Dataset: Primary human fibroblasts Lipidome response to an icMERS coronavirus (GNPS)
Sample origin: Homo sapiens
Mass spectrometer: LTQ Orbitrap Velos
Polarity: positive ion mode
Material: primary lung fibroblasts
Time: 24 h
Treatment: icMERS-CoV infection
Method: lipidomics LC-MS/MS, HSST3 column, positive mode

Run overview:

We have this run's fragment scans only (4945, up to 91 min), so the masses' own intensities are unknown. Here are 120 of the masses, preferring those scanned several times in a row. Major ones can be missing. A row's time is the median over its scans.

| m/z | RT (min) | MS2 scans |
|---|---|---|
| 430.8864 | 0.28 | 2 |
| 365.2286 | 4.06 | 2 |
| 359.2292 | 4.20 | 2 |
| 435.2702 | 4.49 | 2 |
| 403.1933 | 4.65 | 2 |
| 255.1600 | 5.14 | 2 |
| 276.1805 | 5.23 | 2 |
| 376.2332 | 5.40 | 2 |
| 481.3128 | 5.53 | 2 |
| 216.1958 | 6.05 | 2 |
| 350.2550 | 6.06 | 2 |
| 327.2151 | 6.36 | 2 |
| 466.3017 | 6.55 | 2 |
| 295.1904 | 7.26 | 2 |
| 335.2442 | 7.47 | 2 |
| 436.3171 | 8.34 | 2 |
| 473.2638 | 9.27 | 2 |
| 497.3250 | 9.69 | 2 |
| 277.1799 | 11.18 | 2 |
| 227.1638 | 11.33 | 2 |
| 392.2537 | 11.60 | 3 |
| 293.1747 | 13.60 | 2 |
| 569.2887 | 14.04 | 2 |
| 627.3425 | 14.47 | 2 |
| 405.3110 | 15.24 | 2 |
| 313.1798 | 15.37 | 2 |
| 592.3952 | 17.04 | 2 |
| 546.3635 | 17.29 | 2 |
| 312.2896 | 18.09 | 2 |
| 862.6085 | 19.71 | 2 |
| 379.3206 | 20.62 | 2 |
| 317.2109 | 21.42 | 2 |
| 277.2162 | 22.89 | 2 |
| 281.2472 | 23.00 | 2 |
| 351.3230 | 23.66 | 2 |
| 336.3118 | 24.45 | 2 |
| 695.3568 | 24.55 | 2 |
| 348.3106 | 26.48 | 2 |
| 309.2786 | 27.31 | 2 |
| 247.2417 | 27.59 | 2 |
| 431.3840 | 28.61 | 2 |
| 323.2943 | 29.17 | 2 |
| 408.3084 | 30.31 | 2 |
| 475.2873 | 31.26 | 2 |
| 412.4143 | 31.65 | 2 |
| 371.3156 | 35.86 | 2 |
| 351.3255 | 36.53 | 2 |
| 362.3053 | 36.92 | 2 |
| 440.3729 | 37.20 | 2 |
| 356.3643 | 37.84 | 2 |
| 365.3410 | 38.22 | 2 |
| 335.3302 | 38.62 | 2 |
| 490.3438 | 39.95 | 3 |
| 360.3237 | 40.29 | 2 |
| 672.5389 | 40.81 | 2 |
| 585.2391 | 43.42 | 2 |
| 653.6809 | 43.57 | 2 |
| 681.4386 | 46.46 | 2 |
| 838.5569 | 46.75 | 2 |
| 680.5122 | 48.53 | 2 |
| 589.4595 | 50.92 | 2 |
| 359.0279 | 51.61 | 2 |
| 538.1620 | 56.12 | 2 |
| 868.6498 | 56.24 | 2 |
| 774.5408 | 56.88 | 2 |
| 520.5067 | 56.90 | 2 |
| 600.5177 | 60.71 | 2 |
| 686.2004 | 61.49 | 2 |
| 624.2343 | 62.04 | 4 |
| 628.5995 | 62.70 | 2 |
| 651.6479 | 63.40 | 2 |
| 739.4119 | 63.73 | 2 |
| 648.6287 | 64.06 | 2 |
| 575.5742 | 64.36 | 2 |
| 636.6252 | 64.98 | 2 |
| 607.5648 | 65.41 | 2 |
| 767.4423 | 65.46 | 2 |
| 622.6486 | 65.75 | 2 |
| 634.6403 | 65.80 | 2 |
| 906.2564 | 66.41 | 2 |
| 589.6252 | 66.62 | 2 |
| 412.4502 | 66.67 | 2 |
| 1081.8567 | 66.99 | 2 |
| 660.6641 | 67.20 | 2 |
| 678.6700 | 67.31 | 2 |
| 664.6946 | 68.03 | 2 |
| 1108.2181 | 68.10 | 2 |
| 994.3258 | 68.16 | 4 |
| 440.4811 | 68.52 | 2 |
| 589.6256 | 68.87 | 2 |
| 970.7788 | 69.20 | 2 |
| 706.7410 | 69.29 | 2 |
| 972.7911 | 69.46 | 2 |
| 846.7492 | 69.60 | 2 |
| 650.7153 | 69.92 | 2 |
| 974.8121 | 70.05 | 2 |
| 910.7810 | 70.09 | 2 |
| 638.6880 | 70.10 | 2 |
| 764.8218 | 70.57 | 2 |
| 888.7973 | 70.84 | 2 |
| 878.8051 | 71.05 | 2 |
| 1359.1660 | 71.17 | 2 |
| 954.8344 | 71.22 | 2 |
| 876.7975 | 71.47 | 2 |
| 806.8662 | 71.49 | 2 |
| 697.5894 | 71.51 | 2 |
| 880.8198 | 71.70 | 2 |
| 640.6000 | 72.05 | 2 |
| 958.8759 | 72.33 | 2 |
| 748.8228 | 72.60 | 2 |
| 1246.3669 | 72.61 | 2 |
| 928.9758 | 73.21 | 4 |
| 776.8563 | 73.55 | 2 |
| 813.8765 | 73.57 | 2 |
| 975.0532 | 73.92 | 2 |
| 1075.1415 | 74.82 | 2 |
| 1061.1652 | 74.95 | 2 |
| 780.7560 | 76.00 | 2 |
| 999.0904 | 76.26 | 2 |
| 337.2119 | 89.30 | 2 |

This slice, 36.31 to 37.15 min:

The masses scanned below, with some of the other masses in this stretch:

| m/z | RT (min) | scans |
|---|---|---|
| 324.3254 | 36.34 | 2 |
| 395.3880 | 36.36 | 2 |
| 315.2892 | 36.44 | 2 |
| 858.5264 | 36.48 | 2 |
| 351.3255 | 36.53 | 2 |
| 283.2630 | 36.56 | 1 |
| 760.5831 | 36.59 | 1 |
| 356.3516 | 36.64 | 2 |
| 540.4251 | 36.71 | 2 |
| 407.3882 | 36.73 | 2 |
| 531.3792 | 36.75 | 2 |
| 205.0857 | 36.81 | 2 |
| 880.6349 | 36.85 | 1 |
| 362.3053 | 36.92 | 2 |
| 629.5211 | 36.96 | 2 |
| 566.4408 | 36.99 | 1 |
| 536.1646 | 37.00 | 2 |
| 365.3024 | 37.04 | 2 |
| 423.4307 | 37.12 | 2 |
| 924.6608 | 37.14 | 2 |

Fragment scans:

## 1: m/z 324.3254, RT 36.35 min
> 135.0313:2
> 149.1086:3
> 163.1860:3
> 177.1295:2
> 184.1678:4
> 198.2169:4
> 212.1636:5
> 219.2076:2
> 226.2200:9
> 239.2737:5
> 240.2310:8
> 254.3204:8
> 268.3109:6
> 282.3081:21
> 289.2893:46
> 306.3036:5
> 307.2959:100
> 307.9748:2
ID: Tentative composition C21H42NO+.

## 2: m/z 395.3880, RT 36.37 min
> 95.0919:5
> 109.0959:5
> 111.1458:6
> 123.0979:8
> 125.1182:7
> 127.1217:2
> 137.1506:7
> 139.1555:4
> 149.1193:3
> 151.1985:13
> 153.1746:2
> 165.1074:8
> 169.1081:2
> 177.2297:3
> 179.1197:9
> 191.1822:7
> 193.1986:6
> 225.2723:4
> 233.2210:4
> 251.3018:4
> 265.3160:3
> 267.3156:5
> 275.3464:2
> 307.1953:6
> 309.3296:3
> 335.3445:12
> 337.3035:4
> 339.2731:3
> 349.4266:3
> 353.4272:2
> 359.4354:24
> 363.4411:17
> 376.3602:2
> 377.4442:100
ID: Ion formula C26H51O2+; adduct and structure open. A better scan would help confirm this. Some main peaks are unassigned, so the spectrum may be mixed.

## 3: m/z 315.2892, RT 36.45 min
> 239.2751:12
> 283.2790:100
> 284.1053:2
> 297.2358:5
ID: Ion formula C19H39O3+; adduct and structure open. A better scan would help confirm this. Some main peaks are unassigned, so the spectrum may be mixed.

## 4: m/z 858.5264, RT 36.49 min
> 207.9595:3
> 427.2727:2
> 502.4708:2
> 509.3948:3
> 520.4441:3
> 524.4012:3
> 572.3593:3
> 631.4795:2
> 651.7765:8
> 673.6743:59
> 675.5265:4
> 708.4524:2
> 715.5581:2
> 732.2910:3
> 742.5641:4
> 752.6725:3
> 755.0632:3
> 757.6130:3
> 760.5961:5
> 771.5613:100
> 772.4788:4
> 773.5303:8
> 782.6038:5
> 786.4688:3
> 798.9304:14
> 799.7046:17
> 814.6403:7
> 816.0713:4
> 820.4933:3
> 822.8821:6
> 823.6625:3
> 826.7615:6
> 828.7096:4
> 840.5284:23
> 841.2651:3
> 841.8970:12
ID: Tentative composition C46H78NNaO10P+. A better scan would help confirm this.

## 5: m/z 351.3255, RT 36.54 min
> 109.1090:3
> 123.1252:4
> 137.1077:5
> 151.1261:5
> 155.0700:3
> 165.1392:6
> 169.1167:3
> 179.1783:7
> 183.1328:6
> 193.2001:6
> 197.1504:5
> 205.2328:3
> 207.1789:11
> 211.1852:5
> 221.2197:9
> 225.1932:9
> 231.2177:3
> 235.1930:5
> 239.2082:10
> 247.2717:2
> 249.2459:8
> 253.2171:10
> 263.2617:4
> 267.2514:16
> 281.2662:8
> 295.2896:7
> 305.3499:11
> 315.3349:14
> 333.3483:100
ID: Ion formula C23H43O2+; adduct and structure open. A better scan would help confirm this. Some main peaks are unassigned, so the spectrum may be mixed.

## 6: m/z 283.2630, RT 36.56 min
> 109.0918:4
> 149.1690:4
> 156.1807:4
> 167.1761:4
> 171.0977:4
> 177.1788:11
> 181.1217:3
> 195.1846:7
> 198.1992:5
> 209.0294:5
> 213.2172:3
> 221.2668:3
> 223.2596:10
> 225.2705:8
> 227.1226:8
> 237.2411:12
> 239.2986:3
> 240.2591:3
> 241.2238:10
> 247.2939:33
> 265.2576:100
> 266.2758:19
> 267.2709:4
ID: Tentative composition C18H35O2+.

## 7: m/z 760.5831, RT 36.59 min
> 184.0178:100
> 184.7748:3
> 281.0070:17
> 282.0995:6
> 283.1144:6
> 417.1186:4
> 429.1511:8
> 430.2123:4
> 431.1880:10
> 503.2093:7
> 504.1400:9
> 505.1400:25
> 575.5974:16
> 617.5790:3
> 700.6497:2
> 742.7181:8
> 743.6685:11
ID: Tentative composition C42H83NO8P+. Some main peaks are unassigned, so the spectrum may be mixed.

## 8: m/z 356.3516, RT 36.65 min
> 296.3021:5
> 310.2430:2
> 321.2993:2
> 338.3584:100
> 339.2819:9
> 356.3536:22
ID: Tentative composition C22H46NO2+. Some main peaks are unassigned, so the spectrum may be mixed.

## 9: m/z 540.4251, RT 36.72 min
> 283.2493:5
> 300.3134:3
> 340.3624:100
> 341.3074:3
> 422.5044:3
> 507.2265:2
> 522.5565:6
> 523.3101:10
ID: Ion formula C31H58NO6+; adduct and structure open. A better scan would help confirm this.

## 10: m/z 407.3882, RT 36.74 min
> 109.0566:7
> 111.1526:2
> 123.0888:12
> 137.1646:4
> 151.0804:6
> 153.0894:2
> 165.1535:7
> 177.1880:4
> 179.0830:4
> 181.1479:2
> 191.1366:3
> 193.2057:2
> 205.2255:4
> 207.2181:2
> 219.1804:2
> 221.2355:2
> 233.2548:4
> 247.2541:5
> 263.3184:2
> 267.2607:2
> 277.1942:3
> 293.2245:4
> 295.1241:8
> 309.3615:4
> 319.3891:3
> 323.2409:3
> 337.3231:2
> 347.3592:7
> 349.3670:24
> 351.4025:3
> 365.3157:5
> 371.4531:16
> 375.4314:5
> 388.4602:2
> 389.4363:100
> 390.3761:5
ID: Ion formula C27H51O2+; adduct and structure open. A better scan would help confirm this. Some main peaks are unassigned, so the spectrum may be mixed.

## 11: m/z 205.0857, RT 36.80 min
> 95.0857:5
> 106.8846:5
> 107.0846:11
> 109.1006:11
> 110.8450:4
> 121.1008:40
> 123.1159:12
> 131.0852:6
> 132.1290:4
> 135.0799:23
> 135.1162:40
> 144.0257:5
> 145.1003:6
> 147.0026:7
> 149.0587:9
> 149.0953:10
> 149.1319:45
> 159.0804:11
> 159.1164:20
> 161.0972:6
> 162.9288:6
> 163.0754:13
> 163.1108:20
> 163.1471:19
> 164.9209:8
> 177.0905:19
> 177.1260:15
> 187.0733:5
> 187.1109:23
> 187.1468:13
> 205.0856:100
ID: Ion formula C12H13O3+; adduct and structure open.

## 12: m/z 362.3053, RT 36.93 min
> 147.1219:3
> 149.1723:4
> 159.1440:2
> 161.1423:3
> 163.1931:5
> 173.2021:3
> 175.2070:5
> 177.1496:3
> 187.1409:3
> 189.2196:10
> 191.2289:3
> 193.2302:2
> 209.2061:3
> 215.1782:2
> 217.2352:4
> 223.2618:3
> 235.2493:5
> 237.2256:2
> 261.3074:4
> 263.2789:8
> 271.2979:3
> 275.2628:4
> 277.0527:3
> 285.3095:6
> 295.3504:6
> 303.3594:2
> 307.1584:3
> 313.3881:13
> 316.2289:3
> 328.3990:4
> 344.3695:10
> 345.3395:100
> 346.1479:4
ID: Tentative composition C23H40NO2+. A better scan would help confirm this. Some main peaks are unassigned, so the spectrum may be mixed.

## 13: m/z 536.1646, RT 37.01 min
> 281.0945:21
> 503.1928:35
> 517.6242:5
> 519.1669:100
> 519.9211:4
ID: Reads as siloxane background ion. A better scan would help confirm this.

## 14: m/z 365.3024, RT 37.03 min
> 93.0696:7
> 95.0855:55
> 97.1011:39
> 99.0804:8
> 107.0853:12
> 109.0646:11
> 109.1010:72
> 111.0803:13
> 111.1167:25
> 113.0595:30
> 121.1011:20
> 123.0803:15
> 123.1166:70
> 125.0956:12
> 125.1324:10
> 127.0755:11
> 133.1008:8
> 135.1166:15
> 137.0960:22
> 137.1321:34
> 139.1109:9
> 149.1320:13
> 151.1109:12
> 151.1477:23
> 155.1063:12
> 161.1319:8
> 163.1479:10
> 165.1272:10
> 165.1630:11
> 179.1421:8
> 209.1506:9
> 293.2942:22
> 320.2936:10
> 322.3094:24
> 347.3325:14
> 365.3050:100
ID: Tentative composition C23H41O3+.
Peak formulas, by exact mass: 365.3050 C23H41O3+ (precursor); 179.1421 C12H19O+; 165.1630 C12H21+; 165.1272 C11H17O+; 163.1479 C12H19+; 161.1319 C12H17+; 155.1063 C9H15O2+; 151.1477 C11H19+; 151.1109 C10H15O+; 149.1320 C11H17+; 139.1109 C9H15O+; 137.1321 C10H17+; 137.0960 C9H13O+; 135.1166 C10H15+; 133.1008 C10H13+; 127.0755 C7H11O2+; 125.1324 C9H17+; 125.0956 C8H13O+; 123.1166 C9H15+; 123.0803 C8H11O+; 121.1011 C9H13+; 113.0595 C6H9O2+; 111.1167 C8H15+; 111.0803 C7H11O+; 109.1010 C8H13+; 109.0646 C7H9O+; 107.0853 C8H11+; 99.0804 C6H11O+; 97.1011 C7H13+; 95.0855 C7H11+; 93.0696 C7H9+

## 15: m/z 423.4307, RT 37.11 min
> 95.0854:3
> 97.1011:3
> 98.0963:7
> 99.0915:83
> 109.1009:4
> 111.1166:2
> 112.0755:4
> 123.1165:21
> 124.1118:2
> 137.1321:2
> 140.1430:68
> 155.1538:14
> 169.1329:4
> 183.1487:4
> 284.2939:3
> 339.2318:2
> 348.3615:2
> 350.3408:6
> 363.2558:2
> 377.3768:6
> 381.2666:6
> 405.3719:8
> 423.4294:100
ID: Likely formula C27H54N2O ([M+H]+, ion C27H55N2O+).
Peak formulas, by exact mass: 423.4294 C27H55N2O+ (precursor); 377.3768 C26H49O+ (CH6N2 lost); 350.3408 C23H44NO+ (C4H11N lost); 183.1487 C10H19N2O+; 169.1329 C9H17N2O+; 155.1538 C9H19N2+; 140.1430 C9H18N+; 123.1165 C9H15+; 112.0755 C6H10NO+; 109.1009 C8H13+; 99.0915 C5H11N2+; 98.0963 C6H12N+
Possible structures for C27H54N2O [M+H]+ (probability): N-(2,2,6,6-tetramethylpiperidin-4-yl)octadecanamide, CCCCCCCCCCCCCCCCCC(=O)NC1CC(C)(C)NC(C)(C)C1, p=0.38; other, p=0.62

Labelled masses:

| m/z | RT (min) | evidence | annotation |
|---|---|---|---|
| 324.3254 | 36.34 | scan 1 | tentatively C21H42NO+ |
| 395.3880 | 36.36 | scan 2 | probably C26H51O2+ (the spectrum may be mixed) |
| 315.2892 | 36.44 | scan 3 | probably C19H39O3+ (the spectrum may be mixed) |
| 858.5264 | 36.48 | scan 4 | tentatively C46H78NNaO10P+ |
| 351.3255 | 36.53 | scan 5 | probably C23H43O2+ (the spectrum may be mixed) |
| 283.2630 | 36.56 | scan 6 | tentatively C18H35O2+ |
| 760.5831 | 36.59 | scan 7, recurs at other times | tentatively C42H83NO8P+ (the spectrum may be mixed) (perhaps background, or a peak's tail) |
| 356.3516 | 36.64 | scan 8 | tentatively C22H46NO2+ (the spectrum may be mixed) |
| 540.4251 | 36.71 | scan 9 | probably C31H58NO6+ |
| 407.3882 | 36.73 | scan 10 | probably C27H51O2+ (the spectrum may be mixed) |
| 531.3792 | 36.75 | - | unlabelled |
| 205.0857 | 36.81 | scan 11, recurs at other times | probably C12H13O3+ (perhaps background, or a peak's tail) |
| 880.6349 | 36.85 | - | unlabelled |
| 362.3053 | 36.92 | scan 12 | tentatively C23H40NO2+ (the spectrum may be mixed) |
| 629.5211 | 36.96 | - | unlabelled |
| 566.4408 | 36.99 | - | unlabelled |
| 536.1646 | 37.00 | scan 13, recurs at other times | probably a siloxane background ion (perhaps background, or a peak's tail) |
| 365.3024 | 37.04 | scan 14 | tentatively C23H41O3+ |
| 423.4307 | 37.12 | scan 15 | probably C27H54N2O [M+H]+ |
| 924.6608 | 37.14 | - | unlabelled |